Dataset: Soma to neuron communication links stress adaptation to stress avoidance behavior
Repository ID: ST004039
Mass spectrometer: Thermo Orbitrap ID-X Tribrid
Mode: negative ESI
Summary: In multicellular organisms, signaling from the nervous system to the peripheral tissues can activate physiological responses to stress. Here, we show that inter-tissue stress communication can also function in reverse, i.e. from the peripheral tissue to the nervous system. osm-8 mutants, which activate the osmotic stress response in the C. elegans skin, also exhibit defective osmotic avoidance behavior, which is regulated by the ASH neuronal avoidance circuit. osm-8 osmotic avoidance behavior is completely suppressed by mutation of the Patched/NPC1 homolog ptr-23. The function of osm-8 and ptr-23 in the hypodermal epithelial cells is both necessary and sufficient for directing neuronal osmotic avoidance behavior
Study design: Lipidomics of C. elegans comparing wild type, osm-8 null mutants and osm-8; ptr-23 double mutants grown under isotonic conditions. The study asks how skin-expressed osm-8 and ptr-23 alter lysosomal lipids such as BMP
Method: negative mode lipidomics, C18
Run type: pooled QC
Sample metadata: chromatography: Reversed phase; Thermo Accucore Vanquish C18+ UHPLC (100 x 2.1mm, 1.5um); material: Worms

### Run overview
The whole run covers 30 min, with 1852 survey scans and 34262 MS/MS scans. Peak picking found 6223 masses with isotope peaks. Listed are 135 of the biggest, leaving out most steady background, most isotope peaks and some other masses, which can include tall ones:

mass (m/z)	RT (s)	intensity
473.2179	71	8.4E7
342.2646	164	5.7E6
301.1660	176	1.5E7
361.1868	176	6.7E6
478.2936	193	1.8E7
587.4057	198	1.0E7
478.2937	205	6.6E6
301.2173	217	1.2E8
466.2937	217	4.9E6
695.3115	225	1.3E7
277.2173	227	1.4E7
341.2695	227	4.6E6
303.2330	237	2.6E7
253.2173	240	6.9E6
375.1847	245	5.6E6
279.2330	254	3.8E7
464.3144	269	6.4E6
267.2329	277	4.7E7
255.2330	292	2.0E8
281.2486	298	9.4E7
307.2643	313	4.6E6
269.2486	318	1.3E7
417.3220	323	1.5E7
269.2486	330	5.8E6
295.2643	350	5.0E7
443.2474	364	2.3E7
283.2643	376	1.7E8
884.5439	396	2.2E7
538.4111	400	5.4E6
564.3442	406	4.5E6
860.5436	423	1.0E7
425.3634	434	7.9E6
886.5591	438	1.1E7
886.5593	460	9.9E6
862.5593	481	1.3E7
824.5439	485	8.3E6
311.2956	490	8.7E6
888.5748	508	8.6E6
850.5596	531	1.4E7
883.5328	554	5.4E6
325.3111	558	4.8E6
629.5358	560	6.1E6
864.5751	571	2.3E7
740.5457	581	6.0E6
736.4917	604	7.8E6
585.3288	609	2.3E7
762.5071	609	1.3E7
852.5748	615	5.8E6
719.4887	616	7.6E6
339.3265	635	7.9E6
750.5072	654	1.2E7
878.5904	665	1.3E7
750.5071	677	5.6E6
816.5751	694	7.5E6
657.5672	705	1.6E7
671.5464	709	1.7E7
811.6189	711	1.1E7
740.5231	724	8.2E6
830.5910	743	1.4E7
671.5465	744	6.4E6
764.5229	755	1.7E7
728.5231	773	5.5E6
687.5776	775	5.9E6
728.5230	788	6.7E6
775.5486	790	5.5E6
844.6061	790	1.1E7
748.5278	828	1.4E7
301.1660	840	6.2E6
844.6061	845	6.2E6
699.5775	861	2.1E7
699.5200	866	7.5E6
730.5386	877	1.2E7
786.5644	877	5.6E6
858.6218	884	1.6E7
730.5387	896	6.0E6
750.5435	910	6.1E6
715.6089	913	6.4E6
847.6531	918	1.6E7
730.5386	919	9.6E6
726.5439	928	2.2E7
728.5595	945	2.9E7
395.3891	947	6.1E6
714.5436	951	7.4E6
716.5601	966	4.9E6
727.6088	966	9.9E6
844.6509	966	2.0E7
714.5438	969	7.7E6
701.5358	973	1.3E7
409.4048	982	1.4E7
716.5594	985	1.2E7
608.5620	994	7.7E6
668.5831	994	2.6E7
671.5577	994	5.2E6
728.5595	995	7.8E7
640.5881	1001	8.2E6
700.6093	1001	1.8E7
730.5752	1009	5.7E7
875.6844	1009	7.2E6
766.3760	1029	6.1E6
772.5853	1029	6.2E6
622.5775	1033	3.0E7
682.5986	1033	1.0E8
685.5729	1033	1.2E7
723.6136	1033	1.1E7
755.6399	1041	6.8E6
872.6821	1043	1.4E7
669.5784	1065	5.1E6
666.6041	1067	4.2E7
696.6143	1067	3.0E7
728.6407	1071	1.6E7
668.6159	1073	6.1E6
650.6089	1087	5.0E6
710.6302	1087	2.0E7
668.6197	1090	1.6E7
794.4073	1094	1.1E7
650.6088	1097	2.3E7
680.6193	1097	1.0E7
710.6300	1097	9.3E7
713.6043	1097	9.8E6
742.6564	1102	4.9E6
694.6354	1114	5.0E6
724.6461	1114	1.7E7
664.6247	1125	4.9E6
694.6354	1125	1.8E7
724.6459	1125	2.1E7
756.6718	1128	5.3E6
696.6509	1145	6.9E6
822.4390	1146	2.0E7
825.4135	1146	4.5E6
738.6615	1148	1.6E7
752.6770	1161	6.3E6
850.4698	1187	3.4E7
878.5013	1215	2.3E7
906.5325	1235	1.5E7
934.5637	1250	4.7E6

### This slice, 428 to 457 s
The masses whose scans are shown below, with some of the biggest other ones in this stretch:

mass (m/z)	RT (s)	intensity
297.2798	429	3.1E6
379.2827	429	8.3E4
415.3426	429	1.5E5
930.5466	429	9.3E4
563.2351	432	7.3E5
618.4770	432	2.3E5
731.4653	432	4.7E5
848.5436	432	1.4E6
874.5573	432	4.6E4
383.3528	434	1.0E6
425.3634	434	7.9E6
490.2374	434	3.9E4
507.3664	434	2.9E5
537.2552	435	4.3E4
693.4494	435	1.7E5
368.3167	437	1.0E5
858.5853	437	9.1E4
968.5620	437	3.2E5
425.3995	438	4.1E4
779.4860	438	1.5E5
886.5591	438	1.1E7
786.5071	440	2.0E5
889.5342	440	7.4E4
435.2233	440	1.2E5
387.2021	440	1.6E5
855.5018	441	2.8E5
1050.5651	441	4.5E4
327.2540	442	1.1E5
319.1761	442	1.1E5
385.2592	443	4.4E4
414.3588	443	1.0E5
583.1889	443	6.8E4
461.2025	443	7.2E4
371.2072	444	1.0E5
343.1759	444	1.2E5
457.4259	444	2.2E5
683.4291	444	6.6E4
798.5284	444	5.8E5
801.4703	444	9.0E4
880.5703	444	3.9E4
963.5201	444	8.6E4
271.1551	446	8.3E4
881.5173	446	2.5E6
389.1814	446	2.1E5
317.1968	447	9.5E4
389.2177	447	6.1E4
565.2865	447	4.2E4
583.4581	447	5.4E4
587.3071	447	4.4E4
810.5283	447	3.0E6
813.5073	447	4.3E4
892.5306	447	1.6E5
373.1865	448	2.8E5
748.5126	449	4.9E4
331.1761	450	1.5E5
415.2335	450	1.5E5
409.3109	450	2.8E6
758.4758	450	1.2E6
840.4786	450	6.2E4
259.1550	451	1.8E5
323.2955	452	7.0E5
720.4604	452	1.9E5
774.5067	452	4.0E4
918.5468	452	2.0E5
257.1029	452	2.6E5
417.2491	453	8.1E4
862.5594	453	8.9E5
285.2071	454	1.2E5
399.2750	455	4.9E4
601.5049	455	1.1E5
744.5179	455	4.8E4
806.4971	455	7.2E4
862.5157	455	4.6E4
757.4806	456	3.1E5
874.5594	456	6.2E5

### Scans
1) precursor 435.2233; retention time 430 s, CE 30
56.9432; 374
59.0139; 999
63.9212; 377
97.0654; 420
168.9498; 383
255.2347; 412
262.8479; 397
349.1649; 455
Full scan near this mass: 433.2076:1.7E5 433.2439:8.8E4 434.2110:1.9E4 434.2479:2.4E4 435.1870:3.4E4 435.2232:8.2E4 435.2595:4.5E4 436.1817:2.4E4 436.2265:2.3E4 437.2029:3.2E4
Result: Ion formula probably C20H35O10-. A better scan would help confirm this.

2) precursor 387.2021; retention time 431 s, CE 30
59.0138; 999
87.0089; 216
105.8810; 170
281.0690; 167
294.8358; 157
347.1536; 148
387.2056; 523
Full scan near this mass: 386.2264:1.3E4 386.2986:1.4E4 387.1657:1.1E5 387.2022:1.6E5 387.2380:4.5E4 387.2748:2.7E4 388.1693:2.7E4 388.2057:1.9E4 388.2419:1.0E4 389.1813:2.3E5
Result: Candidate ion formulas, none certain: C19H31O8- 0.52. If C19H31O8-: assigned product ions: 87.0089 C3H3O3-, 59.0138 C2H3O2-. The spectrum may be mixed.

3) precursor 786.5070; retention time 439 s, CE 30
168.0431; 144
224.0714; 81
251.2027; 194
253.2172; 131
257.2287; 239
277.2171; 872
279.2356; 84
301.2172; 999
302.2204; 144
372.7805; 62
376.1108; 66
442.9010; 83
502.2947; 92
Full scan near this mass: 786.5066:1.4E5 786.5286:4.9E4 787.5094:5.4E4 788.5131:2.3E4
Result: Likely formula C45H74NO8P ([M-H]-, ion C45H73NO8P-). Likely class: Glycerophospholipids.
Fragment ions:
168.0431 C4H11NO4P-
224.0714 C14H10NO2-
251.2027 C16H27O2-
253.2172 C16H29O2-
277.2171 C18H29O2-
301.2172 C20H29O2-
376.1108 C22H19NO3P-
502.2947 C25H45NO7P-
Possible structures for C45H74NO8P [M-H]- (probability):
CCC=CCC=CCC=CCC=CCC=CCCCC(=O)OC(COC(=O)CCCCCCCC=CCC=CCC=CCC)COP(=O)(O)OCCN(C)C: 0.21
CCC=CCC=CCC=CCC=CCC=CCCCC(=O)OCC(COP(=O)(O)OCCN(C)C)OC(=O)CCCCCCCC=CCC=CCC=CCC: 0.14
something else: 0.65

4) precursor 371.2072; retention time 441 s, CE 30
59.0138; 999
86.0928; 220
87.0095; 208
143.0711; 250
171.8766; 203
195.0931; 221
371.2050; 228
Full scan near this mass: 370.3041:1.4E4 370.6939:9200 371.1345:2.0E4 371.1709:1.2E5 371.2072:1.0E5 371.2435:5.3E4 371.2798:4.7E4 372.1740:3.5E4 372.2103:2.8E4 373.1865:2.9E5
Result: The ion is C19H31O7-.
Fragment ions:
59.0138 C2H3O2-
87.0095 C3H3O3-
143.0711 C7H11O3-
371.2050 C19H31O7- precursor

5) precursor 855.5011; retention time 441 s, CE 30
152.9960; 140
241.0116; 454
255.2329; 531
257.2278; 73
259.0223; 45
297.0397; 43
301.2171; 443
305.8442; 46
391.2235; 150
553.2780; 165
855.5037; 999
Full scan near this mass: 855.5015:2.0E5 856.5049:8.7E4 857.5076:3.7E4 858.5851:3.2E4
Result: Lipid: PI 16:0_20:5 (C45H77O13P, [M-H]-).
Fragment ions:
152.9960 C3H6O5P-
241.0116 C6H10O8P-
255.2329 C16H31O2-
257.2278 C19H29-
259.0223 C6H12O9P-
297.0397 C16H9O6-
301.2171 C20H29O2-
553.2780 C25H46O11P-
855.5037 C45H76O13P- precursor

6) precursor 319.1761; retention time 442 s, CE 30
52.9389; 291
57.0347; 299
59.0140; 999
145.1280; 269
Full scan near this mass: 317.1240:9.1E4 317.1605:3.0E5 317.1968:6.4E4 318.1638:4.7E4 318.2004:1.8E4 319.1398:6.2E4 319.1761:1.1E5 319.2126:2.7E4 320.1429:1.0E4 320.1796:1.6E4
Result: The ion is C15H27O7-.
Fragment ions:
57.0347 C3H5O-
59.0140 C2H3O2-

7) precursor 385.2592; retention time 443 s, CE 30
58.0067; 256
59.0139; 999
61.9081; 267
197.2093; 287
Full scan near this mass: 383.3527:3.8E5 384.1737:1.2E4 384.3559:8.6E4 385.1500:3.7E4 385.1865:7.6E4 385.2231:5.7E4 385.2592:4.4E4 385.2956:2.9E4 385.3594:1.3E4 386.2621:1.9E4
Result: Ion formula probably C21H37O6-. The spectrum may be mixed.
Fragment ions:
59.0139 C2H3O2-

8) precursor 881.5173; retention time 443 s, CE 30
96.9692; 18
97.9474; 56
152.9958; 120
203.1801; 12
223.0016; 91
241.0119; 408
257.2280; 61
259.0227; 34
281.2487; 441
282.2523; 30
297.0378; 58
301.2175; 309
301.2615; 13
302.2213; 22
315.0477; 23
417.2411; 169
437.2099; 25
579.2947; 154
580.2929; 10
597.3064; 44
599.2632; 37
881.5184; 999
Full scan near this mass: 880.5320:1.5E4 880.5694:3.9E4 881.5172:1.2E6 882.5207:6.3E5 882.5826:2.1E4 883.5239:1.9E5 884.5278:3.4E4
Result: The fragments point to phosphatidylinositol: PI 18:1_20:5, C47H79O13P, [M-H]-.
Fragment ions:
152.9958 C3H6O5P-
223.0016 C6H8O7P-
241.0119 C6H10O8P-
257.2280 C19H29-
259.0227 C6H12O9P-
281.2487 C18H33O2-
297.0378 C9H14O9P-
301.2175 C20H29O2-
315.0477 C9H16O10P-
417.2411 C21H38O6P-
437.2099 C23H34O6P-
579.2947 C27H48O11P-
599.2632 C29H44O11P-
881.5184 C47H78O13P- precursor

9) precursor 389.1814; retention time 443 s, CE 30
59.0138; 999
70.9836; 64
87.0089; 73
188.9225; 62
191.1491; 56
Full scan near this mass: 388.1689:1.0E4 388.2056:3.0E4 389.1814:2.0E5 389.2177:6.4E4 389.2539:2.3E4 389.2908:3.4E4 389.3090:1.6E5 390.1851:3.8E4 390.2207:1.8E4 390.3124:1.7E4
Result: The ion is C18H29O9-.
Fragment ions:
59.0138 C2H3O2-
87.0089 C3H3O3-

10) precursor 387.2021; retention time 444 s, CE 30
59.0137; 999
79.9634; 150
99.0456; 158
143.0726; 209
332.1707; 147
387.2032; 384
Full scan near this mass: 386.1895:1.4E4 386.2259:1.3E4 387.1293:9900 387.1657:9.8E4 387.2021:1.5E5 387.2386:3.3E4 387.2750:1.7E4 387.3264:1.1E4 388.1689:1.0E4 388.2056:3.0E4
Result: The ion is C19H31O8-.
Fragment ions:
59.0137 C2H3O2-
99.0456 C5H7O2-
387.2032 C19H31O8- precursor

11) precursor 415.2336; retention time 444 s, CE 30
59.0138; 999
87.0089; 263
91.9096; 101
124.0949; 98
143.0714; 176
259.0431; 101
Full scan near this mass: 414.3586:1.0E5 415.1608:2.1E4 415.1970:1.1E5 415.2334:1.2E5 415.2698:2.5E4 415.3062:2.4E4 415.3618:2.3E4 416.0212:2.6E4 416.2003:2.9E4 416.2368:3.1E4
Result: The ion is C21H35O8-.
Fragment ions:
59.0138 C2H3O2-
87.0089 C3H3O3-
143.0714 C7H11O3-

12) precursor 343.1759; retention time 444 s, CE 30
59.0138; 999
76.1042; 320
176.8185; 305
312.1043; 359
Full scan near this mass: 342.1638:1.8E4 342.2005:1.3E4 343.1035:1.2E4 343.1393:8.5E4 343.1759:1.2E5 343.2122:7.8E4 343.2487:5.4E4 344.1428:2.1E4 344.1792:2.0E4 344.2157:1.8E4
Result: The ion is C17H27O7-.
Fragment ions:
59.0138 C2H3O2-

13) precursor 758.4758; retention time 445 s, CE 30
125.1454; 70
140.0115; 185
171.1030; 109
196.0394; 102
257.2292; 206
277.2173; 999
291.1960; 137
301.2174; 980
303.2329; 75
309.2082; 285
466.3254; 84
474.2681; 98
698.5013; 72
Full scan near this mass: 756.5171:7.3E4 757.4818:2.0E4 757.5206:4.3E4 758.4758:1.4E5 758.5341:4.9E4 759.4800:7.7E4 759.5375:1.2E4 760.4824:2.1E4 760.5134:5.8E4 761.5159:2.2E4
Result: The fragments point to phosphatidylethanolamine: PE 18:3_20:5, C43H70NO8P, [M-H]-. Double-bond positions are not determined.
Fragment ions:
140.0115 C2H7NO4P-
171.1030 C9H15O3-
277.2173 C18H29O2-
291.1960 C18H27O3-
301.2174 C20H29O2-
303.2329 C20H31O2-

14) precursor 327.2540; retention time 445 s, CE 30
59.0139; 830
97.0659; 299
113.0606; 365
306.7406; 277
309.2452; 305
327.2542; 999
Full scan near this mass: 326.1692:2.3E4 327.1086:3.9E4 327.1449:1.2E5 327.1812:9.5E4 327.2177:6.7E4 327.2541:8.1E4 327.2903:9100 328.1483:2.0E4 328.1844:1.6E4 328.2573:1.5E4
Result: The ion is C19H35O4-.
Fragment ions:
59.0139 C2H3O2-
97.0659 C6H9O-
113.0606 C6H9O2-
327.2542 C19H35O4- precursor

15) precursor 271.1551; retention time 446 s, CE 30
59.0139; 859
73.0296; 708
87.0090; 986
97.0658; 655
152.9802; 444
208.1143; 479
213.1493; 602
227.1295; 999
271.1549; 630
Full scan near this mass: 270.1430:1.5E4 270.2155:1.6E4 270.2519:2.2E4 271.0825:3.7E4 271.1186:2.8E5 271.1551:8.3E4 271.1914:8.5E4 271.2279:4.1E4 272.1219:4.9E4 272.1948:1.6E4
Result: The ion is C14H23O5-.
Fragment ions:
59.0139 C2H3O2-
73.0296 C3H5O2-
87.0090 C3H3O3-
97.0658 C6H9O-
213.1493 C12H21O3- (C2H2O2 lost)
227.1295 C12H19O4- (C2H4O lost)
271.1549 C14H23O5- precursor

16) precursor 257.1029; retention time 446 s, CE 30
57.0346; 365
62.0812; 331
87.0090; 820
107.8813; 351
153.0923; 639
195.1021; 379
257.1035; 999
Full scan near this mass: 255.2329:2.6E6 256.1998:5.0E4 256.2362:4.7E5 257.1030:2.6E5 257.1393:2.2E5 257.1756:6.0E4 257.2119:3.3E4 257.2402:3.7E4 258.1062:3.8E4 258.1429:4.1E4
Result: The ion is C12H17O6-.
Fragment ions:
57.0346 C3H5O-
87.0090 C3H3O3-
153.0923 C9H13O2-
195.1021 C11H15O3- (CH2O3 lost)
257.1035 C12H17O6- precursor

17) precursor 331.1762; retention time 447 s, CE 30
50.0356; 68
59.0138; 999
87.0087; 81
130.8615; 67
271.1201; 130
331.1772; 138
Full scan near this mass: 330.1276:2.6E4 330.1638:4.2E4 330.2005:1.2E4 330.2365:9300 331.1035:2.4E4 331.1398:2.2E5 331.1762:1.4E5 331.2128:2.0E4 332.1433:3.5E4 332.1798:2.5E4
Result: The ion is C16H27O7-.
Fragment ions:
59.0138 C2H3O2-
87.0087 C3H3O3-
331.1772 C16H27O7- precursor

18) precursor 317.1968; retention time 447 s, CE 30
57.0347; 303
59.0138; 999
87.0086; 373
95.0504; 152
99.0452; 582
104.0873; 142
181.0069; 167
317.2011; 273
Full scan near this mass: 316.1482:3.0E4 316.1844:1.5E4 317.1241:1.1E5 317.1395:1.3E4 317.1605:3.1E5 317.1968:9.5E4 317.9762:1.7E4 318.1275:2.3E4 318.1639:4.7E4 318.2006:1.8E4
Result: The ion is C16H29O6-.
Fragment ions:
57.0347 C3H5O-
59.0138 C2H3O2-
87.0086 C3H3O3-
95.0504 C6H7O-
99.0452 C5H7O2-

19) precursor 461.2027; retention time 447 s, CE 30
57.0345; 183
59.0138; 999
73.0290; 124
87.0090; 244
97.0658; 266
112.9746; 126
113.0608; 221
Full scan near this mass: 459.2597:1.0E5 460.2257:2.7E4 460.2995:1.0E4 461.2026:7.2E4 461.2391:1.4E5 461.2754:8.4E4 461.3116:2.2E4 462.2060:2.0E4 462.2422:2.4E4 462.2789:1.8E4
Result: The ion is C21H33O11-.
Fragment ions:
57.0345 C3H5O-
59.0138 C2H3O2-
73.0290 C3H5O2-
87.0090 C3H3O3-
97.0658 C6H9O-
113.0608 C6H9O2-

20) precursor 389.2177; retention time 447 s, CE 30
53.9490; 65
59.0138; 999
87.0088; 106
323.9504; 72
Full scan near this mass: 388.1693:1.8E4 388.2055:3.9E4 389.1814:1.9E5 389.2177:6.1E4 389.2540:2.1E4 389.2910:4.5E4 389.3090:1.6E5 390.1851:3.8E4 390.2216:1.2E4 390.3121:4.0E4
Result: The ion is C19H33O8-.
Fragment ions:
59.0138 C2H3O2-
87.0088 C3H3O3-

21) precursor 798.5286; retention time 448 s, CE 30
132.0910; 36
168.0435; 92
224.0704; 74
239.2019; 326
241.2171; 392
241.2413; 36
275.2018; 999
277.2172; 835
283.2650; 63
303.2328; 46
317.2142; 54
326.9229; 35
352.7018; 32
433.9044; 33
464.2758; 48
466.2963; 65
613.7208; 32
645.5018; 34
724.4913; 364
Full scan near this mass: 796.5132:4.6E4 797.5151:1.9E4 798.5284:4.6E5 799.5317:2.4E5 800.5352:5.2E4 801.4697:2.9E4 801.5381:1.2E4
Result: phosphatidylcholine; PC 33:4; C41H74NO8P; [M+CH3COO]-.
Fragment ions:
168.0435 C4H11NO4P-
239.2019 C15H27O2-
241.2171 C15H29O2-
275.2018 C18H27O2-
277.2172 C18H29O2-
283.2650 C18H35O2-
303.2328 C20H31O2-
724.4913 C40H71NO8P- (C3H6O2 lost)

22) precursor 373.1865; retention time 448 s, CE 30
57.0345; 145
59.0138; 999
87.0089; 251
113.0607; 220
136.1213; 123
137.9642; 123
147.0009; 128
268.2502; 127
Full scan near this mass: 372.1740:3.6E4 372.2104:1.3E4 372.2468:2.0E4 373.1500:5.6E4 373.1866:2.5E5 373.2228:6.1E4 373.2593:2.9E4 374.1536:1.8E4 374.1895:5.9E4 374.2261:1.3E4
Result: The ion is C18H29O8-.
Fragment ions:
57.0345 C3H5O-
59.0138 C2H3O2-
87.0089 C3H3O3-
113.0607 C6H9O2-

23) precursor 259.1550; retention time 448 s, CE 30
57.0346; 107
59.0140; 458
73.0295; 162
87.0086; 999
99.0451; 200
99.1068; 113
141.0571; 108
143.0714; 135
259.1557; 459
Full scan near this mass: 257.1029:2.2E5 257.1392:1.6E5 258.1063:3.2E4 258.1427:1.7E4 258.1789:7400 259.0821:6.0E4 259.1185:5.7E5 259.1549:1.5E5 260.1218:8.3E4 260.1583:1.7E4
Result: The ion is C13H23O5-.
Fragment ions:
57.0346 C3H5O-
59.0140 C2H3O2-
73.0295 C3H5O2-
87.0086 C3H3O3-
99.0451 C5H7O2-
143.0714 C7H11O3-
259.1557 C13H23O5- precursor

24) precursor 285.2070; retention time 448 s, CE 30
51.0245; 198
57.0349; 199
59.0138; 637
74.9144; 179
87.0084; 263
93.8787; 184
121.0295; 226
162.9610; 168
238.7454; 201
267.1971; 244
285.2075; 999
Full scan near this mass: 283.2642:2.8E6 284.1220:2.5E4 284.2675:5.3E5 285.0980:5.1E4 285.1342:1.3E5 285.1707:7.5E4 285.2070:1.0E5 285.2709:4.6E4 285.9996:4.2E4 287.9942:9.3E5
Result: The ion is C16H29O4-.
Fragment ions:
51.0245 C4H3-
57.0349 C3H5O-
59.0138 C2H3O2-
87.0084 C3H3O3-
121.0295 C7H5O2-
267.1971 C16H27O3- (H2O lost)
285.2075 C16H29O4- precursor

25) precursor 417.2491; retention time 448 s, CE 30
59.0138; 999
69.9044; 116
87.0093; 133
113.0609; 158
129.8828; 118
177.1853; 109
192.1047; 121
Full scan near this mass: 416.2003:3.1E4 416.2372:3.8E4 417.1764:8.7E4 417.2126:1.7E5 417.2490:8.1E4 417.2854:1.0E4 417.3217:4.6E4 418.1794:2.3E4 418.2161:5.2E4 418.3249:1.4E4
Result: The ion is C21H37O8-.
Fragment ions:
59.0138 C2H3O2-
87.0093 C3H3O3-
113.0609 C6H9O2-

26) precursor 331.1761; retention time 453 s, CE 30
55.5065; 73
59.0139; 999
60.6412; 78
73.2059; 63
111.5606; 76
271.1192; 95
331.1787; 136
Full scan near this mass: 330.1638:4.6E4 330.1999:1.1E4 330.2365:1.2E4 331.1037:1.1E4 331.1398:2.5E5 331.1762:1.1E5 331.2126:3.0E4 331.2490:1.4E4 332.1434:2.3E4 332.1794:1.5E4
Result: The ion is C16H27O7-. A better scan would help confirm this. The spectrum may be mixed.
Fragment ions:
59.0139 C2H3O2-
271.1192 C13H19O6- (C3H8O lost)
331.1787 C16H27O7- precursor

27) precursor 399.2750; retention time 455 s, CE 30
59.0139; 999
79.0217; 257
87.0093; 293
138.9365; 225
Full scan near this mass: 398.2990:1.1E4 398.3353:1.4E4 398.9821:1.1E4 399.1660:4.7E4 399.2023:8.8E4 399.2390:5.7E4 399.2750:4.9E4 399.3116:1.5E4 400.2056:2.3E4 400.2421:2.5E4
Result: The ion is C22H39O6-.
Fragment ions:
59.0139 C2H3O2-
87.0093 C3H3O3-

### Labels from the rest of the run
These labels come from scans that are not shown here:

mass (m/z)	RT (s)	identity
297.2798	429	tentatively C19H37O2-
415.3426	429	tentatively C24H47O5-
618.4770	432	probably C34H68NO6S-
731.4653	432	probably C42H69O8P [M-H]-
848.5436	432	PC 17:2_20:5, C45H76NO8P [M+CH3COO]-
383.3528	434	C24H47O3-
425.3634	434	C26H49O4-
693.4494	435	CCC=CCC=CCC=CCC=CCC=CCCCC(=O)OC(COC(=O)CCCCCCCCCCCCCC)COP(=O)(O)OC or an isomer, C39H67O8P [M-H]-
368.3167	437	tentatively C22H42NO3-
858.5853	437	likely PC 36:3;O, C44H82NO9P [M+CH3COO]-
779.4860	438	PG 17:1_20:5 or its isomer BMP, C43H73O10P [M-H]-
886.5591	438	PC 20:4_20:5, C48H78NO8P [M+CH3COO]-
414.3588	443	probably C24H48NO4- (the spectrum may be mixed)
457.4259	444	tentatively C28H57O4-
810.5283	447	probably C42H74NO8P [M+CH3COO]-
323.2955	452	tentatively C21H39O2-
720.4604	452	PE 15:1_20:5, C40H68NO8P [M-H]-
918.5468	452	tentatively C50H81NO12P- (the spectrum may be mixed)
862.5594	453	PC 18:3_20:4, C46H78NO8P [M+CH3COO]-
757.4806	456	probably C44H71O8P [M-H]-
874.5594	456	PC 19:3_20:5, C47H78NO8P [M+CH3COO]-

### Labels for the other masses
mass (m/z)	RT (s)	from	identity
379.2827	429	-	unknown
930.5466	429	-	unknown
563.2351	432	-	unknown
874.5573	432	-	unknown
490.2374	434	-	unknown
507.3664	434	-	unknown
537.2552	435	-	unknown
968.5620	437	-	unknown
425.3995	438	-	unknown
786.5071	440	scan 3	probably C45H74NO8P [M-H]-
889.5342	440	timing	probably [M+NO3]- of the molecule that gives 886.5591 (PC 20:4_20:5)
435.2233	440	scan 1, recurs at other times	tentatively C20H35O10- (perhaps background, or a peak's tail)
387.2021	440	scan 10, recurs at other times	C19H31O8- (perhaps background, or a peak's tail)
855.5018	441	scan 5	PI 16:0_20:5, C45H77O13P [M-H]-
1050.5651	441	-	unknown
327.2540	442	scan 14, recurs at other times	C19H35O4- (perhaps background, or a peak's tail)
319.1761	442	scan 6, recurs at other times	C15H27O7- (perhaps background, or a peak's tail)
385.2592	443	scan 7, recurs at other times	tentatively C21H37O6- (the spectrum may be mixed) (perhaps background, or a peak's tail)
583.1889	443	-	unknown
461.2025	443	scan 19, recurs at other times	C21H33O11- (perhaps background, or a peak's tail)
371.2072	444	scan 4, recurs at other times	C19H31O7- (perhaps background, or a peak's tail)
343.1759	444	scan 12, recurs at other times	C17H27O7- (perhaps background, or a peak's tail)
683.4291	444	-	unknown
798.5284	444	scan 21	PC 33:4, C41H74NO8P [M+CH3COO]-
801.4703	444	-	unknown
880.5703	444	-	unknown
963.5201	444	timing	probably [M-H+CH3COONa]- of the molecule that gives 881.5173 (PI 18:1_20:5)
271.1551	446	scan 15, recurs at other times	C14H23O5- (perhaps background, or a peak's tail)
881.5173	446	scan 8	PI 18:1_20:5, C47H79O13P [M-H]-
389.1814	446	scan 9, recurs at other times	C18H29O9- (perhaps background, or a peak's tail)
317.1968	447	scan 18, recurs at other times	C16H29O6- (perhaps background, or a peak's tail)
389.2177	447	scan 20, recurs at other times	C19H33O8- (perhaps background, or a peak's tail)
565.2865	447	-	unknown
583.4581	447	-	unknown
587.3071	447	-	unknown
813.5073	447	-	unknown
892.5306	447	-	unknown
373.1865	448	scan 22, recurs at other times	C18H29O8- (perhaps background, or a peak's tail)
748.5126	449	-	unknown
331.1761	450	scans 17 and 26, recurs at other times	C16H27O7- (perhaps background, or a peak's tail)
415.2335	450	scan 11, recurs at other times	C21H35O8- (perhaps background, or a peak's tail)
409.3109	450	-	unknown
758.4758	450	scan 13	PE 18:3_20:5, C43H70NO8P [M-H]-
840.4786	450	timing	probably [M-H+CH3COONa]- of the molecule that gives 758.4758 (PE 18:3_20:5)
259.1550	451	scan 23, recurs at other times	C13H23O5- (perhaps background, or a peak's tail)
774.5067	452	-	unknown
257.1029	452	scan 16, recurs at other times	C12H17O6- (perhaps background, or a peak's tail)
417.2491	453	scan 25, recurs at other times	C21H37O8- (perhaps background, or a peak's tail)
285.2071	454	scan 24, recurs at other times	C16H29O4- (perhaps background, or a peak's tail)
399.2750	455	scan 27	C22H39O6-
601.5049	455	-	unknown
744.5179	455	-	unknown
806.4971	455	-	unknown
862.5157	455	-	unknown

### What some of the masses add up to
- At 438 s, 2 masses probably come from one molecule, PC 20:4_20:5 (C48H78NO8P): 886.5591 [M+CH3COO]- and 889.5342 [M+NO3]-.
- At 446 s, 2 masses probably come from one molecule, PI 18:1_20:5 (C47H79O13P): 881.5173 [M-H]- and 963.5201 [M-H+CH3COONa]-.
- At 450 s, 2 masses probably come from one molecule, PE 18:3_20:5 (C43H70NO8P): 758.4758 [M-H]- and 840.4786 [M-H+CH3COONa]-.